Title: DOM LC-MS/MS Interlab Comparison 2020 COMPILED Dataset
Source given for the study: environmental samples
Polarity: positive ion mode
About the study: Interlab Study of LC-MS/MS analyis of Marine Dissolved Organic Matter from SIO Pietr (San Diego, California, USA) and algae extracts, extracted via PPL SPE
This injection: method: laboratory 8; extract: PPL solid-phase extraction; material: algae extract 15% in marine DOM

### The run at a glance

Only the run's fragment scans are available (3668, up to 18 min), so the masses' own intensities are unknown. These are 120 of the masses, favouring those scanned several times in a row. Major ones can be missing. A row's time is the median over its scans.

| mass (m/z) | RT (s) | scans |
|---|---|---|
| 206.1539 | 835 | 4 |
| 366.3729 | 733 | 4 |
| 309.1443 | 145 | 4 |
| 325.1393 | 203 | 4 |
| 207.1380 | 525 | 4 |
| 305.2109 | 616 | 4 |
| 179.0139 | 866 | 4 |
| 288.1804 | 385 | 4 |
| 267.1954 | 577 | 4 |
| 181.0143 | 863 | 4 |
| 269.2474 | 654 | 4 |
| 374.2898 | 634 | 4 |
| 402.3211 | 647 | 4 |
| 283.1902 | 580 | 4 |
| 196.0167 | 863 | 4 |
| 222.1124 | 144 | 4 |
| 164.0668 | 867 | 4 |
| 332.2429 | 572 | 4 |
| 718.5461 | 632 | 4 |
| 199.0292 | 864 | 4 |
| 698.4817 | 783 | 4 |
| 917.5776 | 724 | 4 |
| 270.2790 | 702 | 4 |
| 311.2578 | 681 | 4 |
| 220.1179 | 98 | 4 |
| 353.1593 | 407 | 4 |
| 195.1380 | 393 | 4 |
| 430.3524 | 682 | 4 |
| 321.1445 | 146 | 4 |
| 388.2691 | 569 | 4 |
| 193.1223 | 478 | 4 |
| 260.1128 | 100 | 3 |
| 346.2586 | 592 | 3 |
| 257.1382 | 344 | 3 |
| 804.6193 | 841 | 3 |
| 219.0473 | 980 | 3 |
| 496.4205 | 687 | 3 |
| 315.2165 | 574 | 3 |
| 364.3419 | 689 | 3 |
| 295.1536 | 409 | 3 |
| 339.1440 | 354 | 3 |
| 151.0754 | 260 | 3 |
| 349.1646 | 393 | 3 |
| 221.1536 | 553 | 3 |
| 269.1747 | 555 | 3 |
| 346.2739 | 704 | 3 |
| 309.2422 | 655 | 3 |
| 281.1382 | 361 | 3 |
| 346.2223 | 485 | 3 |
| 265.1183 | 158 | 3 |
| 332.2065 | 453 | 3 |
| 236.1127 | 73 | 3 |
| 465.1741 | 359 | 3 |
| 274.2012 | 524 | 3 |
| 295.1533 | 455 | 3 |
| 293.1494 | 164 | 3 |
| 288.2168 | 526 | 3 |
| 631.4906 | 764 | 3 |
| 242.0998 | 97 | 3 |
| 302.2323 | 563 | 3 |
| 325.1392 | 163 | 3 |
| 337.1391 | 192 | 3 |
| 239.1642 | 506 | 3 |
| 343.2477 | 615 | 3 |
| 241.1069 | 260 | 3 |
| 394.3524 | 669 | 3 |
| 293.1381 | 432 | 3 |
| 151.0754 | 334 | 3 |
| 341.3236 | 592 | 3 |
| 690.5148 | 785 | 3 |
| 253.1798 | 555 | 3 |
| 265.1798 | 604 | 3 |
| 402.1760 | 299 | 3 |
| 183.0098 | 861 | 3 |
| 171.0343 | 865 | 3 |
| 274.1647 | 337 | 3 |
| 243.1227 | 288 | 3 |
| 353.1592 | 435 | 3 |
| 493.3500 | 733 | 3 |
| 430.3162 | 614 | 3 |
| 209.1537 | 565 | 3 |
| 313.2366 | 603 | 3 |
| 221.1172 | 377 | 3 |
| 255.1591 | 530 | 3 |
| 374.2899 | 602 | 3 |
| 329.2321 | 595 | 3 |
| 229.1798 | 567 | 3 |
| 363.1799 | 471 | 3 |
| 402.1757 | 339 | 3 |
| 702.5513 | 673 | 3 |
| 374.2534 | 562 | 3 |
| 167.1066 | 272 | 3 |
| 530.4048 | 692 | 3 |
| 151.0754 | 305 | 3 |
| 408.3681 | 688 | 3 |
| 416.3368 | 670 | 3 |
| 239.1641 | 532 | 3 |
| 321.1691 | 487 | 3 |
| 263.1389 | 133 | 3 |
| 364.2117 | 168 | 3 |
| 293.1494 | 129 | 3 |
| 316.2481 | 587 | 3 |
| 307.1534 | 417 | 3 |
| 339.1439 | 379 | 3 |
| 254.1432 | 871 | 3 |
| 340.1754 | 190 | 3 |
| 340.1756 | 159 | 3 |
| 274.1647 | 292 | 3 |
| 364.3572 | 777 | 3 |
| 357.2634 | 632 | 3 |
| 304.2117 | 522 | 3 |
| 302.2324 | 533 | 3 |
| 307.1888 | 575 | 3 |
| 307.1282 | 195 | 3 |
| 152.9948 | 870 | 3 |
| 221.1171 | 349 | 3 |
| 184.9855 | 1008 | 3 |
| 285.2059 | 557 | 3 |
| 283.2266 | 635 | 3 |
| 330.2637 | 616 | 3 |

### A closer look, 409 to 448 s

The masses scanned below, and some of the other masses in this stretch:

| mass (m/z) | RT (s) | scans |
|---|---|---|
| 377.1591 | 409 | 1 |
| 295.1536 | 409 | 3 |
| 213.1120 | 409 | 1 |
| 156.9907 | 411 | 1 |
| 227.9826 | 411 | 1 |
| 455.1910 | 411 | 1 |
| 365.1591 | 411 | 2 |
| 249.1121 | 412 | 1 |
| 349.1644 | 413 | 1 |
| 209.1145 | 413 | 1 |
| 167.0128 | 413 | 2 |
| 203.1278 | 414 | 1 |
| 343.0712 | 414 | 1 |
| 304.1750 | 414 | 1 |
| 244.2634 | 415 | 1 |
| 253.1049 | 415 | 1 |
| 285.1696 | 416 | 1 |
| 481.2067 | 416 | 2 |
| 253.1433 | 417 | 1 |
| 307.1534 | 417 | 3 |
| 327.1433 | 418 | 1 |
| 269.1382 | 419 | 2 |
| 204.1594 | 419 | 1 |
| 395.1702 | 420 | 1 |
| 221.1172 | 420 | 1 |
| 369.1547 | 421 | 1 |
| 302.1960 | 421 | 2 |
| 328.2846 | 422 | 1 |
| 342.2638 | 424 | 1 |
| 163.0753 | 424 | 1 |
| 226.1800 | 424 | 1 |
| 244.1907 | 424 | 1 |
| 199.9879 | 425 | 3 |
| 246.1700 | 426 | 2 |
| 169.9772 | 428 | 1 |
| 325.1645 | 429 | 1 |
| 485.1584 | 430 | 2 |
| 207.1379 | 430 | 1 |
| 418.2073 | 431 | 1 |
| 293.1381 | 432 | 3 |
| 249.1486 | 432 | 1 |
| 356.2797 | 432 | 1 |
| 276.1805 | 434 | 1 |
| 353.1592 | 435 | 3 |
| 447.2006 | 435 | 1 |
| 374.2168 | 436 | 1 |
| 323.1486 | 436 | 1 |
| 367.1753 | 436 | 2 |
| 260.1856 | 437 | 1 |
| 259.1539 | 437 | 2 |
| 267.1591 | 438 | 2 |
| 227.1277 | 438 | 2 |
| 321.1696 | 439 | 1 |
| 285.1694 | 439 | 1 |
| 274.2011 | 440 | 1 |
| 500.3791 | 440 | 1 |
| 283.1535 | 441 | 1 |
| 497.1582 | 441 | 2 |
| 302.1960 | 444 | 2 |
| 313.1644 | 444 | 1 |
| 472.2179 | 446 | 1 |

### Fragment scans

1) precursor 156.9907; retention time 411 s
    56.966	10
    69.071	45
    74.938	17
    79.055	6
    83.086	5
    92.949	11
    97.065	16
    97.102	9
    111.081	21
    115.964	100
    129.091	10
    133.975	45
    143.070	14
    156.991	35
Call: Reads as inorganic or metal-containing ion.

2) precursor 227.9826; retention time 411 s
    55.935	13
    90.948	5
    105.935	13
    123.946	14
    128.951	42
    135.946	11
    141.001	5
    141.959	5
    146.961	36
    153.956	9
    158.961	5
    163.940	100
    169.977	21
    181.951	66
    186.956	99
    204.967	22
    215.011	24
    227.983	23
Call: Reads as inorganic or metal-containing ion.

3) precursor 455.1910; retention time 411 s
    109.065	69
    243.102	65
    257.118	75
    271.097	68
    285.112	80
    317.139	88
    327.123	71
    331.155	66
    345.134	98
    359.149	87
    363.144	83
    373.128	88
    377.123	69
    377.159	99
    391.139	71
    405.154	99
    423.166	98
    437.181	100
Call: Ion C22H31O10+, likely [M+H]+ of C22H30O10; structure open.
Annotated peaks:
  109.065 C7H9O+
  243.102 C15H15O3+
  257.118 C16H17O3+
  317.139 C18H21O5+
  327.123 C19H19O5+
  331.155 C19H23O5+
  345.134 C19H21O6+
  359.149 C20H23O6+
  363.144 C19H23O7+ loss of C3H8O3
  373.128 C20H21O7+
  377.123 C19H21O8+
  377.159 C20H25O7+ loss of C2H6O3
  391.139 C20H23O8+
  405.154 C21H25O8+
  423.166 C21H27O9+ loss of CH4O
  437.181 C22H29O9+ loss of H2O

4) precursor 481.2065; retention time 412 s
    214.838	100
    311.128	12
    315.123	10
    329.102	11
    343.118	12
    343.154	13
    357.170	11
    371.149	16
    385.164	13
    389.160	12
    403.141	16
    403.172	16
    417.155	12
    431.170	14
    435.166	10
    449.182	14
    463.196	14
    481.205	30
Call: Ion C24H33O10+, likely [M+H]+ of C24H32O10; structure open.
Annotated peaks:
  315.123 C18H19O5+
  343.154 C20H23O5+
  357.170 C21H25O5+
  371.149 C21H23O6+
  385.164 C22H25O6+
  389.160 C21H25O7+ loss of C3H8O3
  403.141 C21H23O8+
  417.155 C22H25O8+
  431.170 C23H27O8+
  435.166 C22H27O9+ loss of C2H6O
  449.182 C23H29O9+ loss of CH4O
  463.196 C24H31O9+ loss of H2O
  481.205 C24H33O10+ precursor

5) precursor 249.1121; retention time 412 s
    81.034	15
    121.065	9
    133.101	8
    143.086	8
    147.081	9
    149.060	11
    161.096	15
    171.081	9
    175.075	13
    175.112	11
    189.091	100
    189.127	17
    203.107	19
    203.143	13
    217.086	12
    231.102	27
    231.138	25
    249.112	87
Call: Ion formula C14H17O4+; adduct and structure open.
Annotated peaks:
  81.034 C5H5O+
  121.065 C8H9O+
  133.101 C10H13+
  143.086 C11H11+
  147.081 C10H11O+
  149.060 C9H9O2+
  161.096 C11H13O+ loss of C3H4O3
  171.081 C12H11O+ loss of C2H6O3
  175.075 C11H11O2+ loss of C3H6O2
  175.112 C12H15O+ loss of C2H2O3
  189.091 C12H13O2+ loss of C2H4O2
  203.107 C13H15O2+ loss of CH2O2
  217.086 C13H13O3+ loss of CH4O
  231.102 C14H15O3+ loss of H2O
  249.112 C14H17O4+ precursor

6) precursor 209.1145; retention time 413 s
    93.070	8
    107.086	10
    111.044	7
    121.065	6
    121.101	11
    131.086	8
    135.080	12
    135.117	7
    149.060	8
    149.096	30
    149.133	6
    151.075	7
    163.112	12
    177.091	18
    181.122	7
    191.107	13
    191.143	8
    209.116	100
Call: Ion C10H18NaO3+, likely [M+Na]+ of C10H18O3; structure open.
Annotated peaks:
  93.070 C7H9+
  107.086 C8H11+
  111.044 C6H7O2+
  121.065 C8H9O+
  121.101 C9H13+
  131.086 C10H11+
  135.080 C9H11O+
  135.117 C10H15+
  149.096 C10H13O+
  209.116 C10H18NaO3+ precursor

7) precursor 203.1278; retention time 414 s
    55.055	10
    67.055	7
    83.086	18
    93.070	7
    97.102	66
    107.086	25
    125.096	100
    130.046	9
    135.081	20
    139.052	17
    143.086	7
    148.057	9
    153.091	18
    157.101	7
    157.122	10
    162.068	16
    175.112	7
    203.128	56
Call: Tentatively COC(=O)CCCCCCCC(=O)O (C10H18O4, [M+H]+).
Ranked candidates for C10H18O4 [M+H]+:
  63% COC(=O)CCCCCCCC(=O)O
  9% Sebacic acid, O=C(O)CCCCCCCCC(=O)O
  28% something else
Annotated peaks:
  55.055 C4H7+
  67.055 C5H7+
  83.086 C6H11+
  93.070 C7H9+
  97.102 C7H13+
  107.086 C8H11+
  125.096 C8H13O+ loss of C2H6O3
  135.081 C9H11O+
  153.091 C9H13O2+
  157.122 C9H17O2+ loss of CH2O2
  203.128 C10H19O4+ precursor

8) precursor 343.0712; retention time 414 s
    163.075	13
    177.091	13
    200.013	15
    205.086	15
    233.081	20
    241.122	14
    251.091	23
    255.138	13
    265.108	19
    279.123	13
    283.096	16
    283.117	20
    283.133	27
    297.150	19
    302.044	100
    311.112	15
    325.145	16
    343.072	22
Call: Probably not a sample metabolite as such: calcium adduct ion, CaC10H22NO7Cl+.

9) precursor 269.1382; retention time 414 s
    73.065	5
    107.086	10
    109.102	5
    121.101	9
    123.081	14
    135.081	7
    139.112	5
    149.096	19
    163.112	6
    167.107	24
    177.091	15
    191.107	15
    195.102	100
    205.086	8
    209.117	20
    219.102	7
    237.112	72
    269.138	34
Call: Level 3: related to the [M+H]+ ion of Methyl jasmonate, CCC=CCC1C(=O)CCC1CC(=O)OC, with +CO2 (+43.9898 Da). Ion C14H21O5+, neutral C14H20O5. The scaffold is a hypothesis.
Annotated peaks:
  107.086 C8H11+
  109.102 C8H13+
  121.101 C9H13+
  123.081 C8H11O+
  149.096 C10H13O+
  167.107 C10H15O2+
  177.091 C11H13O2+ loss of C3H8O3
  191.107 C12H15O2+ loss of C2H6O3
  195.102 C11H15O3+ loss of C3H6O2
  209.117 C12H17O3+ loss of C2H4O2
  219.102 C13H15O3+
  237.112 C13H17O4+ loss of CH4O
  269.138 C14H21O5+ precursor

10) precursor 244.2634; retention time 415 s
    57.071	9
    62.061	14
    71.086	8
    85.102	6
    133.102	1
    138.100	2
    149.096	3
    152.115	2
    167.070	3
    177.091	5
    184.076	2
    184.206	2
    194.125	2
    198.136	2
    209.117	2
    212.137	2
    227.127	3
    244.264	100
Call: Ion C15H34NO+, likely [M+H]+ of C15H33NO; structure open.
Ranked candidates for C15H33NO [M+H]+:
  10% 2-(tridecan-2-ylamino)ethanol, CCCCCCCCCCCC(C)NCCO
  90% something else
Annotated peaks:
  57.071 C4H9+
  62.061 C2H8NO+
  71.086 C5H11+
  85.102 C6H13+
  184.206 C12H26N+ loss of C3H8O
  244.264 C15H34NO+ precursor

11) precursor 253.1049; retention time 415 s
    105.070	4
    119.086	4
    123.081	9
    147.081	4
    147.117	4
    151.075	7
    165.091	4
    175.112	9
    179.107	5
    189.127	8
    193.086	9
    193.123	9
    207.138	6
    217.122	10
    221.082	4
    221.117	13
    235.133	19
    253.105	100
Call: Ion C11H18NaO5+, likely [M+Na]+ of C11H18O5; structure open.
Annotated peaks:
  105.070 C8H9+
  119.086 C9H11+
  123.081 C8H11O+
  147.081 C10H11O+
  151.075 C9H11O2+
  165.091 C10H13O2+
  179.107 C11H15O2+
  193.086 C11H13O3+
  253.105 C11H18NaO5+ precursor

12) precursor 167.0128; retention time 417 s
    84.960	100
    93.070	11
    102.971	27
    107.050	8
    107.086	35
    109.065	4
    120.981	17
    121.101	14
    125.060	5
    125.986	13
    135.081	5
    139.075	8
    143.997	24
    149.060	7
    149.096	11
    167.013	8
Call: Probably not a sample metabolite as such: calcium adduct ion, CaC5H7N2O2+.

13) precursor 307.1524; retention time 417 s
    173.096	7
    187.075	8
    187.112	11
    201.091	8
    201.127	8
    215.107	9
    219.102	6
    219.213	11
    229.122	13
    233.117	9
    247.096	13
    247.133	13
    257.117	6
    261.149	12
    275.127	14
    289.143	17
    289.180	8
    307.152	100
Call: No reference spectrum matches. No confident formula. Precursor loses H2O to 289.143, CH4O to 275.127, CH2O2 to 261.149, C2H4O2 to 247.133.

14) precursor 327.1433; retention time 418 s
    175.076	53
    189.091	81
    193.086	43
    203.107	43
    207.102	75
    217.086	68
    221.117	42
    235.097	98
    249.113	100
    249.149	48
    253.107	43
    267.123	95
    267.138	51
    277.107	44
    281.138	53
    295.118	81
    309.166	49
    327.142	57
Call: Ion C16H23O7+, likely [M+H]+ of C16H22O7; structure open.
Annotated peaks:
  175.076 C11H11O2+
  189.091 C12H13O2+
  193.086 C11H13O3+
  203.107 C13H15O2+
  207.102 C12H15O3+
  217.086 C13H13O3+
  221.117 C13H17O3+
  235.097 C13H15O4+ loss of C3H8O3
  249.113 C14H17O4+ loss of C2H6O3
  249.149 C15H21O3+ loss of CH2O4
  253.107 C13H17O5+ loss of C3H6O2
  267.123 C14H19O5+ loss of C2H4O2
  277.107 C15H17O5+
  281.138 C15H21O5+ loss of CH2O2
  295.118 C15H19O6+ loss of CH4O
  327.142 C16H23O7+ precursor

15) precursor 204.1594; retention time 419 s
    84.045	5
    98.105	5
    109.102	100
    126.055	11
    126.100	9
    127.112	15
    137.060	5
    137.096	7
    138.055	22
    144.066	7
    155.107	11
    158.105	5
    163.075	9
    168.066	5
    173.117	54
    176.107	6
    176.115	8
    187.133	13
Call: Ion C10H22NO3+, likely [M+NH4]+ of C10H18O3; structure open.
Annotated peaks:
  109.102 C8H13+
  127.112 C8H15O+ loss of C2H7NO2
  137.096 C9H13O+
  155.107 C9H15O2+
  173.117 C9H17O3+ loss of CH5N
  187.133 C10H19O3+ loss of NH3

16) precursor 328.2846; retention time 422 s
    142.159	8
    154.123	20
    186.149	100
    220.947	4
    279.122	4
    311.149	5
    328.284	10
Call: Best ion formula, uncertain: C19H38NO3+.
Annotated peaks:
  142.159 C9H20N+
  154.123 C9H16NO+
  186.149 C10H20NO2+
  328.284 C19H38NO3+ precursor

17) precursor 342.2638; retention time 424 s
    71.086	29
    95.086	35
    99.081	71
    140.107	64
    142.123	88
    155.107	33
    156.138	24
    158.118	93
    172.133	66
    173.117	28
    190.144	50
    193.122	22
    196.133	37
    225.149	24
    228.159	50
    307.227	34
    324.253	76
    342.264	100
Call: Best ion formula, uncertain: C19H36NO4+.
Annotated peaks:
  71.086 C5H11+
  95.086 C7H11+
  99.081 C6H11O+
  140.107 C8H14NO+
  142.123 C8H16NO+
  155.107 C9H15O2+
  156.138 C9H18NO+
  158.118 C8H16NO2+
  172.133 C9H18NO2+
  173.117 C9H17O3+
  190.144 C9H20NO3+
  196.133 C11H18NO2+
  225.149 C13H21O3+
  228.159 C12H22NO3+
  307.227 C19H31O3+ loss of H2O + NH3
  324.253 C19H34NO3+ loss of H2O
  342.264 C19H36NO4+ precursor

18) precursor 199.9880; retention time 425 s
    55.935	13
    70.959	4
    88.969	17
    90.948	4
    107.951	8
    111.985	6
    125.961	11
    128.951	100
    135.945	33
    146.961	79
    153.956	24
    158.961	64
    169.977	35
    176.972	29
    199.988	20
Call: Reads as inorganic or metal-containing ion.

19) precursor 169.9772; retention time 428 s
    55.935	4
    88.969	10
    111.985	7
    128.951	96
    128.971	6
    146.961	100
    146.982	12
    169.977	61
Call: Reads as inorganic or metal-containing ion.

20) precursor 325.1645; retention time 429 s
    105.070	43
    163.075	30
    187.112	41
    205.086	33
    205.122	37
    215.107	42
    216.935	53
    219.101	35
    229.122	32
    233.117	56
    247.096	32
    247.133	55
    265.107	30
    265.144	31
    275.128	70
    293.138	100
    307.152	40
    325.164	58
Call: Ion C17H25O6+, likely [M+H]+ of C17H24O6; structure open.
Annotated peaks:
  105.070 C8H9+
  163.075 C10H11O2+
  187.112 C13H15O+
  205.086 C12H13O3+
  205.122 C13H17O2+
  215.107 C14H15O2+
  219.101 C13H15O3+
  229.122 C15H17O2+
  233.117 C14H17O3+ loss of C3H8O3
  247.096 C14H15O4+
  247.133 C15H19O3+ loss of C2H6O3
  265.107 C14H17O5+ loss of C3H8O
  265.144 C15H21O4+ loss of C2H4O2
  275.128 C16H19O4+
  293.138 C16H21O5+ loss of CH4O
  325.164 C17H25O6+ precursor

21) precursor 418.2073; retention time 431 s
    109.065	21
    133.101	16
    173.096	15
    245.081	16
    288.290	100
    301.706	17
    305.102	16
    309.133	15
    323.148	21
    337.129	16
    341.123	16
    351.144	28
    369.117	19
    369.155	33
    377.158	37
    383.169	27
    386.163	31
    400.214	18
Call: Best ion formula, uncertain: C19H32NO9+. Another ion of the same compound would help confirm this.

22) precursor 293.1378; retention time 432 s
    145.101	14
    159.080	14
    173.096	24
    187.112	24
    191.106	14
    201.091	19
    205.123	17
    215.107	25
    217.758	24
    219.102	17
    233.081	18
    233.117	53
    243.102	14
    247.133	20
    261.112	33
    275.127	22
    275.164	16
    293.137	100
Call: Ion formula C16H21O5+; adduct and structure open.
Annotated peaks:
  145.101 C11H13+
  159.080 C11H11O+
  173.096 C12H13O+
  187.112 C13H15O+
  191.106 C12H15O2+
  201.091 C13H13O2+ loss of C3H8O3
  205.123 C13H17O2+ loss of C3H4O3
  215.107 C14H15O2+ loss of C2H6O3
  219.102 C13H15O3+ loss of C3H6O2
  233.081 C13H13O4+ loss of C3H8O
  233.117 C14H17O3+ loss of C2H4O2
  243.102 C15H15O3+
  247.133 C15H19O3+ loss of CH2O2
  261.112 C15H17O4+ loss of CH4O
  293.137 C16H21O5+ precursor

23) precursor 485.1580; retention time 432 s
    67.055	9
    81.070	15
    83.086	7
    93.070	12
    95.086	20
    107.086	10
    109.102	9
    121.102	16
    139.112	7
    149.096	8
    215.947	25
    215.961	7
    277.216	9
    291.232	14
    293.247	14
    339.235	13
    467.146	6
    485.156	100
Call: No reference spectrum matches. No confident formula. Fragments with one fitting formula: 149.096 C10H13O+, 139.112 C9H15O+, 121.102 C9H13+, 109.102 C8H13+, 107.086 C8H11+, 95.086 C7H11+, 93.070 C7H9+, 83.086 C6H11+, 81.070 C6H9+.

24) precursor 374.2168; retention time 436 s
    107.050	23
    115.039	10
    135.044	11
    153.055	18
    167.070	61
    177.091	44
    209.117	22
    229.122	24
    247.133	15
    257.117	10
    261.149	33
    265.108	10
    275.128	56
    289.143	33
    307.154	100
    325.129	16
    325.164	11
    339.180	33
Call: Ion C18H32NO7+, likely [M+NH4]+ of C18H28O7; structure open.
Annotated peaks:
  107.050 C7H7O+
  115.039 C5H7O3+
  135.044 C8H7O2+
  153.055 C8H9O3+
  167.070 C9H11O3+
  177.091 C11H13O2+
  209.117 C12H17O3+
  229.122 C15H17O2+
  247.133 C15H19O3+
  261.149 C16H21O3+
  275.128 C16H19O4+
  289.143 C17H21O4+
  307.154 C17H23O5+
  325.164 C17H25O6+
  339.180 C18H27O6+ loss of H2O + NH3

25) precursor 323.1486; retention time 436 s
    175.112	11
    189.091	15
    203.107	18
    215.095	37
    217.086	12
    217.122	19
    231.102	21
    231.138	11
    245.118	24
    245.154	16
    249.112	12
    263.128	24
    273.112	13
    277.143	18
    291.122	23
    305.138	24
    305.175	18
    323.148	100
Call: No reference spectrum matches. No confident formula. Precursor loses H2O to 305.138, CH4O to 291.122, CH2O2 to 277.143, C2H4O2 to 263.128.

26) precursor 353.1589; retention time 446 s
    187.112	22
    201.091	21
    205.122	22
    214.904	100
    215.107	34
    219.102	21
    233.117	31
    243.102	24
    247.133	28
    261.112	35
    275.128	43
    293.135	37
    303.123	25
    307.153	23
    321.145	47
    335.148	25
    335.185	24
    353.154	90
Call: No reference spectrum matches. No confident formula.

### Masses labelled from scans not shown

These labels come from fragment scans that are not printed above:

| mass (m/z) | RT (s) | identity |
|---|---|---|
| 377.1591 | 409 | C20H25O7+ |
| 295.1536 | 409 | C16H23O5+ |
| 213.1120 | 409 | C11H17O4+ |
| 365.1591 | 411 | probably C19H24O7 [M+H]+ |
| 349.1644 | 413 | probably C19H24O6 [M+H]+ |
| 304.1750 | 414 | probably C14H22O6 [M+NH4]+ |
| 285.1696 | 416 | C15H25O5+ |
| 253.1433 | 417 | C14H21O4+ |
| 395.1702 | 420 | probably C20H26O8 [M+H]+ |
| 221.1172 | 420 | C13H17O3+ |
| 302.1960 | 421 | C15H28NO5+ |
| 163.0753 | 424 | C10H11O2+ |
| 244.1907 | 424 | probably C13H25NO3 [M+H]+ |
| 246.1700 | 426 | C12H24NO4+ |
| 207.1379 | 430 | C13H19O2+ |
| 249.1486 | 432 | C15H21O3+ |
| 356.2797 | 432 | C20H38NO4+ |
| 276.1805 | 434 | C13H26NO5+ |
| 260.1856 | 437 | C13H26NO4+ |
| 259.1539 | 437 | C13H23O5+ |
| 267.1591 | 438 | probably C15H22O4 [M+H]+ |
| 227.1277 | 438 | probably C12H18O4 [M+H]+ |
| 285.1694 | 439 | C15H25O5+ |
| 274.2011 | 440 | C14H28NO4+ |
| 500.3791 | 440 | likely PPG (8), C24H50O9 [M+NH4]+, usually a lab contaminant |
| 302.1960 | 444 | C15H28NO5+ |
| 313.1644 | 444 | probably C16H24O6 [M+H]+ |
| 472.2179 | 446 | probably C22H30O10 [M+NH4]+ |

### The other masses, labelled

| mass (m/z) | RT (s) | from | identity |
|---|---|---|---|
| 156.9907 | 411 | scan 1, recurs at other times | probably an inorganic or metal-containing ion (perhaps background, or a peak's tail) |
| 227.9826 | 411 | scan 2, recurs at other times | probably an inorganic or metal-containing ion (perhaps background, or a peak's tail) |
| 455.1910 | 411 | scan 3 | probably C22H30O10 [M+H]+ |
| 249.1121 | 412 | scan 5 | C14H17O4+ |
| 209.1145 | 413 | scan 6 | probably C10H18O3 [M+Na]+ |
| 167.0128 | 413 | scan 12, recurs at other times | probably a calcium adduct ion (perhaps background, or a peak's tail) |
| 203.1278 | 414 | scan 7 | tentatively COC(=O)CCCCCCCC(=O)O, C10H18O4 [M+H]+ |
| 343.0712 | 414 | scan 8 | probably a calcium adduct ion |
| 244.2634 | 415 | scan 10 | probably C15H33NO [M+H]+ |
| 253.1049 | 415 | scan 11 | probably C11H18O5 [M+Na]+ |
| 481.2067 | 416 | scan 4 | probably C24H32O10 [M+H]+ |
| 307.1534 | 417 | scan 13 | not assigned |
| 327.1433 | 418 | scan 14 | probably C16H22O7 [M+H]+ |
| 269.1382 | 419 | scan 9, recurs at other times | probably C14H20O5 [M+H]+ (perhaps background, or a peak's tail) |
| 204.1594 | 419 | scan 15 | probably C10H18O3 [M+NH4]+ |
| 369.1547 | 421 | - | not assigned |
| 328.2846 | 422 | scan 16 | tentatively C19H38NO3+ |
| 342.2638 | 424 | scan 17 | tentatively C19H36NO4+ |
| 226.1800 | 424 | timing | probably [M+H-H2O]+ of the molecule that gives 244.1907 (C13H25NO3) |
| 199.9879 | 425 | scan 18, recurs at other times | probably an inorganic or metal-containing ion (perhaps background, or a peak's tail) |
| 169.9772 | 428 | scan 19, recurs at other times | probably an inorganic or metal-containing ion (perhaps background, or a peak's tail) |
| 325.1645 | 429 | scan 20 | probably C17H24O6 [M+H]+ |
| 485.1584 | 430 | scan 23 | not assigned |
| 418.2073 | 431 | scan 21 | tentatively C19H32NO9+ |
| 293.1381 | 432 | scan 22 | C16H21O5+ |
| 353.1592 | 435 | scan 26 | not assigned |
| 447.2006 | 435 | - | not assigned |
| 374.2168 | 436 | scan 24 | probably C18H28O7 [M+NH4]+ |
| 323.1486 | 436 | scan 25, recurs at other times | not assigned (perhaps background, or a peak's tail) |
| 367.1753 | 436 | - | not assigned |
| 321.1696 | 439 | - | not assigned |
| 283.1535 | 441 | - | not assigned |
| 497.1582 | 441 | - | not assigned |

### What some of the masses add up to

- At 424 s, 2 masses probably come from one molecule, C13H25NO3: 244.1907 [M+H]+ and 226.1800 [M+H-H2O]+.